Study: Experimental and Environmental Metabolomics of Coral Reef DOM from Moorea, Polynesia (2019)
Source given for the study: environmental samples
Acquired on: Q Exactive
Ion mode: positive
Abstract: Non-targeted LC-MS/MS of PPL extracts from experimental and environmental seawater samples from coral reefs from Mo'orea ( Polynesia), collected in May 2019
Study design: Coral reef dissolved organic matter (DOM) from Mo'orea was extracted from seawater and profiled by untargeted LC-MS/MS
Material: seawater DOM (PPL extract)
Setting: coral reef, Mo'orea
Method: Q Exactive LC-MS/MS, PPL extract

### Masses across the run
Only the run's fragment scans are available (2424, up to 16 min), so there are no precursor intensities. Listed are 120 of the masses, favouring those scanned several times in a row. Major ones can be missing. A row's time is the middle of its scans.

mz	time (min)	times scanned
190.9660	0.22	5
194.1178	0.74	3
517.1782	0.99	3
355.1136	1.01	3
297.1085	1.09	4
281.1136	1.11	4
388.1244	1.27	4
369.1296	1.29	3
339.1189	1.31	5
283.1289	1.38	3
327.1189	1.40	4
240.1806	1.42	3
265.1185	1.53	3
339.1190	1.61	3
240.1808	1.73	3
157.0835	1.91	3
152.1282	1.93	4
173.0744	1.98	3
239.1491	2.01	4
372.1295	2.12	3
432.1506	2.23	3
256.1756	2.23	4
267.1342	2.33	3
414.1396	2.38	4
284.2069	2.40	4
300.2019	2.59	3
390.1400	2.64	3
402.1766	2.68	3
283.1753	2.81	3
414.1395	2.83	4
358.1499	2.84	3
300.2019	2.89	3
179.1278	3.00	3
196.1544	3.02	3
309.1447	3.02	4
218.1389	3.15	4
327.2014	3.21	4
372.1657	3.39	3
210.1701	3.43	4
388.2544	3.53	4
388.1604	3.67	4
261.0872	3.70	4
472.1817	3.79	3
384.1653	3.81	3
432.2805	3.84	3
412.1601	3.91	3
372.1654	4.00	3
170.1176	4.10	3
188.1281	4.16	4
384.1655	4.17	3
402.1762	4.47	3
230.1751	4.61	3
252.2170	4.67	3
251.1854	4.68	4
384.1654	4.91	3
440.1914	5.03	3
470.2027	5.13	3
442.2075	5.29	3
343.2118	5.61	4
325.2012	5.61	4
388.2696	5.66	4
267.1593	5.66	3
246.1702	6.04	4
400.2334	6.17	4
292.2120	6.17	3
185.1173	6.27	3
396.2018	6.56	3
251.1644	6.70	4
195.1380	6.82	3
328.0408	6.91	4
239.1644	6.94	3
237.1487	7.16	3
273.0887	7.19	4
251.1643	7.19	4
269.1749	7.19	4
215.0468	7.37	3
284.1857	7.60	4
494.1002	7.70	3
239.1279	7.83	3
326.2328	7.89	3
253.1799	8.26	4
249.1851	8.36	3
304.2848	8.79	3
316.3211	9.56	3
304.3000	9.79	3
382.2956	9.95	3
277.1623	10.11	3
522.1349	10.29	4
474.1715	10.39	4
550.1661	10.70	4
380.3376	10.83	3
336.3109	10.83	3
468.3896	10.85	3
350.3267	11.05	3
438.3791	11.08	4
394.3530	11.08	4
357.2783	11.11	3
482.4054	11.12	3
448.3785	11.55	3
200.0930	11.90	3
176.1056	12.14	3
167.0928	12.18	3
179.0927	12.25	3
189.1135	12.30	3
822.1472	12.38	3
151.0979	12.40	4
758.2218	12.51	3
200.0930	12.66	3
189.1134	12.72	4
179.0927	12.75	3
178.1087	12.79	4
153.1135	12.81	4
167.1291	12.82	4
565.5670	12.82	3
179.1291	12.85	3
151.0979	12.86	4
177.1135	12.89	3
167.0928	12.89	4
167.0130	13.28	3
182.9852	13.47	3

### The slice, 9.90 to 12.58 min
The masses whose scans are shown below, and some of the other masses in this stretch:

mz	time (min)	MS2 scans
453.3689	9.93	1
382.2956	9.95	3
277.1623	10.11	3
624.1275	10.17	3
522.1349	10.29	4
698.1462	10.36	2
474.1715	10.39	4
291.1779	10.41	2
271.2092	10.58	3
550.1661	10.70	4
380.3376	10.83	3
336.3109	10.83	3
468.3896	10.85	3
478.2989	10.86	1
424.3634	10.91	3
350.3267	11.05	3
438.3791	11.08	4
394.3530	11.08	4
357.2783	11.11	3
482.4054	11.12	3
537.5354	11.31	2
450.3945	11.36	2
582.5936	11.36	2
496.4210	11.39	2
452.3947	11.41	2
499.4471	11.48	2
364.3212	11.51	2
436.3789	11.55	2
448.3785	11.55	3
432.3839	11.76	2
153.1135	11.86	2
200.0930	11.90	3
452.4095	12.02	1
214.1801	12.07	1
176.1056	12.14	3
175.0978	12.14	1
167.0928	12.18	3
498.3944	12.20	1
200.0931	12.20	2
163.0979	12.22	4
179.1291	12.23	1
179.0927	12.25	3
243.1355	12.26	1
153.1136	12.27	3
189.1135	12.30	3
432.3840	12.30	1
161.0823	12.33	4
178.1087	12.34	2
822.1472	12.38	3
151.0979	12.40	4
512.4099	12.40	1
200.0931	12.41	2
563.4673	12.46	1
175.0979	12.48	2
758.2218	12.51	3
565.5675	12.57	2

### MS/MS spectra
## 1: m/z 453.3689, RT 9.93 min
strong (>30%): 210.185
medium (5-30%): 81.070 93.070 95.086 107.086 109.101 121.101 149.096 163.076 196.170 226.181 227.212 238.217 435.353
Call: Best ion formula, uncertain: C26H49N2O4+.
Annotated peaks:
- 238.217: C15H28NO+
- 227.212: C13H27N2O+
- 226.181: C13H24NO2+
- 210.185: C13H24NO+
- 196.170: C12H22NO+
- 163.076: C10H11O2+
- 149.096: C10H13O+
- 121.101: C9H13+
- 109.101: C8H13+
- 107.086: C8H11+
- 95.086: C7H11+
- 93.070: C7H9+
- 81.070: C6H9+

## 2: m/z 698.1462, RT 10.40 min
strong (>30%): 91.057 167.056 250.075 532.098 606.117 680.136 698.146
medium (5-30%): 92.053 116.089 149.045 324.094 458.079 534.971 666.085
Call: Best formula C26H30F3N3O14S as [M+H]+; not identified further.
Annotated peaks:
- 698.146: C26H31F3N3O14S+ precursor
- 680.136: C26H29F3N3O13S+
- 606.117: C23H23F3N3O13+
- 458.079: C12H22F2NO13S+
- 250.075: C9H16NO5S+
- 167.056: C5H11O6+
- 149.045: C5H9O5+
- 92.053: C3H10NS+
- 91.057: C4H11S+

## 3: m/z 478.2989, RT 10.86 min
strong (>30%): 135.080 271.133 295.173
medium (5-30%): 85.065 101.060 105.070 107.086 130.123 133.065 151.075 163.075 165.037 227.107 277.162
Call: Best ion formula, uncertain: C27H44NO4S+.
Annotated peaks:
- 295.173: C17H27O2S+
- 277.162: C17H25OS+
- 271.133: C17H19O3+
- 227.107: C15H15O2+
- 165.037: C9H9OS+
- 163.075: C10H11O2+
- 151.075: C9H11O2+
- 135.080: C9H11O+
- 133.065: C9H9O+
- 130.123: C7H16NO+
- 107.086: C8H11+
- 105.070: C8H9+
- 101.060: C5H9O2+
- 85.065: C5H9O+

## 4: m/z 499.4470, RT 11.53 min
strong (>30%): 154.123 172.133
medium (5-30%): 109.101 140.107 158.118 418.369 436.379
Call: Composition C29H59N2O4+; not identified further.
Annotated peaks:
- 436.379: C27H50NO3+
- 418.369: C27H48NO2+
- 172.133: C9H18NO2+
- 158.118: C8H16NO2+
- 154.123: C9H16NO+
- 140.107: C8H14NO+
- 109.101: C8H13+

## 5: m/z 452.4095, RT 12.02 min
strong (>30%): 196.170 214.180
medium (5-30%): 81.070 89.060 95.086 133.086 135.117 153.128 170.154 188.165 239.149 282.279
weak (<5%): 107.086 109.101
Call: Best ion formula, uncertain: C28H54NO3+.
Annotated peaks:
- 282.279: C18H36NO+
- 214.180: C12H24NO2+
- 196.170: C12H22NO+
- 188.165: C10H22NO2+
- 170.154: C10H20NO+
- 153.128: C10H17O+
- 135.117: C10H15+
- 109.101: C8H13+
- 107.086: C8H11+
- 95.086: C7H11+
- 81.070: C6H9+

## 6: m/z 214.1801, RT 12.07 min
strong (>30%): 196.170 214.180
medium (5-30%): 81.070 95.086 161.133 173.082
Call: Composition C12H24NO2+; not identified further.
Annotated peaks:
- 214.180: C12H24NO2+ precursor
- 196.170: C12H22NO+
- 161.133: C12H17+
- 95.086: C7H11+
- 81.070: C6H9+

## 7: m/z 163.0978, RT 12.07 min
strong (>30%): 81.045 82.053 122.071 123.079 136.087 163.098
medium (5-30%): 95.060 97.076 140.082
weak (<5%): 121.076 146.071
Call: Composition C8H11N4+; not identified further.
Annotated peaks:
- 163.098: C8H11N4+ precursor
- 146.071: C8H8N3+
- 136.087: C7H10N3+
- 123.079: C6H9N3+•
- 122.071: C6H8N3+
- 121.076: C7H9N2+
- 97.076: C5H9N2+
- 95.060: C5H7N2+
- 81.045: C4H5N2+

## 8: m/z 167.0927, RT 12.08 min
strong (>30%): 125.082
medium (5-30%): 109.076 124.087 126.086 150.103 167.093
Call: Likely formula C7H10N4O ([M+H]+, ion C7H11N4O+).
Annotated peaks:
- 167.093: C7H11N4O+ precursor
- 125.082: C5H9N4+
- 124.087: C6H10N3+
- 109.076: C6H9N2+
Possible structures for C7H10N4O [M+H]+ (probability):
- CC(=O)Nc1nc(C)nc(C)n1 (in silico) 0.06
- CC(=O)Nc1nnc(C)c(C)n1 (in silico) 0.05
- N-[6-(methylamino)pyrimidin-4-yl]acetamide, CNc1cc(NC(C)=O)ncn1 0.04
- other 0.85

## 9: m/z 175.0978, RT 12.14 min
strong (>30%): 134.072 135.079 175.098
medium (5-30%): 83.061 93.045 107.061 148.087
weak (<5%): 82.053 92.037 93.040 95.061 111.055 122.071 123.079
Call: Composition C9H11N4+; not identified further.
Annotated peaks:
- 175.098: C9H11N4+ precursor
- 148.087: C8H10N3+
- 135.079: C7H9N3+•
- 134.072: C7H8N3+
- 122.071: C6H8N3+
- 107.061: C6H7N2+
- 95.061: C5H7N2+
- 93.045: C5H5N2+
- 83.061: C4H7N2+

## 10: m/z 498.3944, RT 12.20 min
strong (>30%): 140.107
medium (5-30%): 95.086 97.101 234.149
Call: Composition C32H52NO3+; not identified further.
Annotated peaks:
- 234.149: C14H20NO2+
- 140.107: C8H14NO+
- 97.101: C7H13+
- 95.086: C7H11+

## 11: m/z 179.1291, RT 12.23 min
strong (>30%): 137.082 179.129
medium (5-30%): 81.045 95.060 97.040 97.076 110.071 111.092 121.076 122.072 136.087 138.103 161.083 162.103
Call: Composition C9H15N4+; not identified further.
Annotated peaks:
- 179.129: C9H15N4+ precursor
- 162.103: C9H12N3+
- 138.103: C7H12N3+
- 137.082: C6H9N4+
- 136.087: C7H10N3+
- 122.072: C6H8N3+
- 121.076: C7H9N2+
- 111.092: C6H11N2+
- 110.071: C5H8N3+
- 97.076: C5H9N2+
- 95.060: C5H7N2+
- 81.045: C4H5N2+

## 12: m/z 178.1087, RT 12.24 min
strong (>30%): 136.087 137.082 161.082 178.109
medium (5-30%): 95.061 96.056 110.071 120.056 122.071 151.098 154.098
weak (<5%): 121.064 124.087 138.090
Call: Composition C8H12N5+; not identified further.
Annotated peaks:
- 178.109: C8H12N5+ precursor
- 161.082: C8H9N4+
- 151.098: C7H11N4+
- 137.082: C6H9N4+
- 136.087: C7H10N3+
- 124.087: C6H10N3+
- 122.071: C6H8N3+
- 120.056: C6H6N3+
- 110.071: C5H8N3+
- 96.056: C4H6N3+
- 95.061: C5H7N2+

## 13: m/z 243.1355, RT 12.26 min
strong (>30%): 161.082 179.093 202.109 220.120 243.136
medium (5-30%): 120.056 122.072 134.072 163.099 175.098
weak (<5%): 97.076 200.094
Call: Composition C12H15N6+; not identified further. This ion alone may not settle the call.
Annotated peaks:
- 243.136: C12H15N6+ precursor
- 202.109: C10H12N5+
- 175.098: C9H11N4+
- 163.099: C8H11N4+
- 161.082: C8H9N4+
- 134.072: C7H8N3+
- 122.072: C6H8N3+
- 120.056: C6H6N3+
- 97.076: C5H9N2+

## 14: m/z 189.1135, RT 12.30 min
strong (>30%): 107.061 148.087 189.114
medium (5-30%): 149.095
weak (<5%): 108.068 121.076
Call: Composition C10H13N4+; not identified further.
Annotated peaks:
- 189.114: C10H13N4+ precursor
- 148.087: C8H10N3+
- 121.076: C7H9N2+
- 107.061: C6H7N2+

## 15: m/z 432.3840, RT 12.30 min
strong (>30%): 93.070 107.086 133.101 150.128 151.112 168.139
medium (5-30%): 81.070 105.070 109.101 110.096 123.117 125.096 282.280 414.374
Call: Composition C28H50NO2+; not identified further.
Annotated peaks:
- 414.374: C28H48NO+
- 282.280: C18H36NO+
- 168.139: C10H18NO+
- 151.112: C10H15O+
- 150.128: C10H16N+
- 133.101: C10H13+
- 125.096: C8H13O+
- 123.117: C9H15+
- 110.096: C7H12N+
- 109.101: C8H13+
- 107.086: C8H11+
- 105.070: C8H9+
- 93.070: C7H9+
- 81.070: C6H9+

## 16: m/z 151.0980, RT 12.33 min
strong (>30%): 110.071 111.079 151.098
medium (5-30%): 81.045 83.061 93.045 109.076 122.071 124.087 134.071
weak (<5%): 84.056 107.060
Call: Composition C7H11N4+; not identified further.
Annotated peaks:
- 151.098: C7H11N4+ precursor
- 134.071: C7H8N3+
- 124.087: C6H10N3+
- 122.071: C6H8N3+
- 110.071: C5H8N3+
- 109.076: C6H9N2+
- 107.060: C6H7N2+
- 93.045: C5H5N2+
- 84.056: C3H6N3+
- 83.061: C4H7N2+
- 81.045: C4H5N2+

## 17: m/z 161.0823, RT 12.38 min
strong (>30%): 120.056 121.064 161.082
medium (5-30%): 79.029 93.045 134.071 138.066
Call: Composition C8H9N4+; not identified further.
Annotated peaks:
- 161.082: C8H9N4+ precursor
- 134.071: C7H8N3+
- 121.064: C6H7N3+•
- 120.056: C6H6N3+
- 93.045: C5H5N2+
- 79.029: C4H3N2+

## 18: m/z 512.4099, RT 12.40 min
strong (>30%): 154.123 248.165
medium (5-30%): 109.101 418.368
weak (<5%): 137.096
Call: Composition C33H54NO3+; not identified further.
Annotated peaks:
- 418.368: C27H48NO2+
- 248.165: C15H22NO2+
- 154.123: C9H16NO+
- 137.096: C9H13O+
- 109.101: C8H13+

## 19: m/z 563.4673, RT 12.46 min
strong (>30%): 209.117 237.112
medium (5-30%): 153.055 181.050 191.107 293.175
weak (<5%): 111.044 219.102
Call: Likely formula C35H62O5 ([M+H]+, ion C35H63O5+).
Annotated peaks:
- 293.175: C17H25O4+
- 237.112: C13H17O4+
- 219.102: C13H15O3+
- 209.117: C12H17O3+
- 191.107: C12H15O2+
- 181.050: C9H9O4+
- 153.055: C8H9O3+
- 111.044: C6H7O2+

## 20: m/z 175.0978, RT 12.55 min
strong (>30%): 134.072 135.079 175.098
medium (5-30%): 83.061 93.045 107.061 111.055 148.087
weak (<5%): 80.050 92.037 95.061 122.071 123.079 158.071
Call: Composition C9H11N4+; not identified further.
Annotated peaks:
- 175.098: C9H11N4+ precursor
- 158.071: C9H8N3+
- 148.087: C8H10N3+
- 135.079: C7H9N3+•
- 134.072: C7H8N3+
- 122.071: C6H8N3+
- 107.061: C6H7N2+
- 95.061: C5H7N2+
- 93.045: C5H5N2+
- 83.061: C4H7N2+
- 80.050: C5H6N+

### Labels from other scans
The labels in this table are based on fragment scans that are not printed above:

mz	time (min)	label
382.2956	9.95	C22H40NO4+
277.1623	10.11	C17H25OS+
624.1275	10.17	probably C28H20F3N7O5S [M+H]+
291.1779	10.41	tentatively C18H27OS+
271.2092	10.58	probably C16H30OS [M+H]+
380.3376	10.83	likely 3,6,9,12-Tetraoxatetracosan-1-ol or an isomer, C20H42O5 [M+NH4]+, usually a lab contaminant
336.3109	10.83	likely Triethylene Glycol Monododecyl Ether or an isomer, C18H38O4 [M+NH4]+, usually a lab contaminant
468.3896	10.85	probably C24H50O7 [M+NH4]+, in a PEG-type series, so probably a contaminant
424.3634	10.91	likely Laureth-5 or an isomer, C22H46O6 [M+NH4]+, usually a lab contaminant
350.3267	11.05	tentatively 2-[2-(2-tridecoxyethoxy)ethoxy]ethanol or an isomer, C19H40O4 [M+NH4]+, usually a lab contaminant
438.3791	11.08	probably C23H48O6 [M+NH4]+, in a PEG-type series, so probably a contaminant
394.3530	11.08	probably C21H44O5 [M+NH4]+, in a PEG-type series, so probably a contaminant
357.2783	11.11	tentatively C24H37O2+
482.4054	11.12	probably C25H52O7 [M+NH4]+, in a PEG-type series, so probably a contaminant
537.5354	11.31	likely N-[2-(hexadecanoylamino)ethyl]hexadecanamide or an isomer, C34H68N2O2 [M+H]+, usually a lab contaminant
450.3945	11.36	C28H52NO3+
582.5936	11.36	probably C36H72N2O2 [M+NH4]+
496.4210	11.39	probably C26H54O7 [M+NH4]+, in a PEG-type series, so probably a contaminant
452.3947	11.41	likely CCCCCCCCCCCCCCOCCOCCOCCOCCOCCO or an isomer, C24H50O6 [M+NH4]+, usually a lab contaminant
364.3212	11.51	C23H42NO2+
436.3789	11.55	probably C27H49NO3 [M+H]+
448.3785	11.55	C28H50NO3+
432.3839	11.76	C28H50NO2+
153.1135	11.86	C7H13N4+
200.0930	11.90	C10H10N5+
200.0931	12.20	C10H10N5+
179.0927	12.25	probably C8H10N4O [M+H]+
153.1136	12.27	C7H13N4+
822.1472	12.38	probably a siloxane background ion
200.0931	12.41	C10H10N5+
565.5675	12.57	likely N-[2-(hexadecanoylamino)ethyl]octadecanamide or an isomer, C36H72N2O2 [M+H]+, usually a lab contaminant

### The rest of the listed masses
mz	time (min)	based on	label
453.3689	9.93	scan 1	tentatively C26H49N2O4+
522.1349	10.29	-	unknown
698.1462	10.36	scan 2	probably C26H30F3N3O14S [M+H]+
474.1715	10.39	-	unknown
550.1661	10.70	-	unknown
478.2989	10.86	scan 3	tentatively C27H44NO4S+
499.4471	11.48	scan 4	C29H59N2O4+
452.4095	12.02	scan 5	tentatively C28H54NO3+
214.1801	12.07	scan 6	C12H24NO2+
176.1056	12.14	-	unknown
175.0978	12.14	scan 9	C9H11N4+
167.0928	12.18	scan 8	probably C7H10N4O [M+H]+
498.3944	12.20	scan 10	C32H52NO3+
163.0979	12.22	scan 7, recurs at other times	C8H11N4+ (perhaps background, or a peak's tail)
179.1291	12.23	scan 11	C9H15N4+
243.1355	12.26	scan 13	probably C12H15N6+
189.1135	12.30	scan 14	C10H13N4+
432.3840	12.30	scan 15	C28H50NO2+
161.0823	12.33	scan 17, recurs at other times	C8H9N4+ (perhaps background, or a peak's tail)
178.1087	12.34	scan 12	C8H12N5+
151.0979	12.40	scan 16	C7H11N4+
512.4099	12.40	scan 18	C33H54NO3+
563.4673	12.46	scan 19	probably C35H62O5 [M+H]+
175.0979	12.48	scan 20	C9H11N4+
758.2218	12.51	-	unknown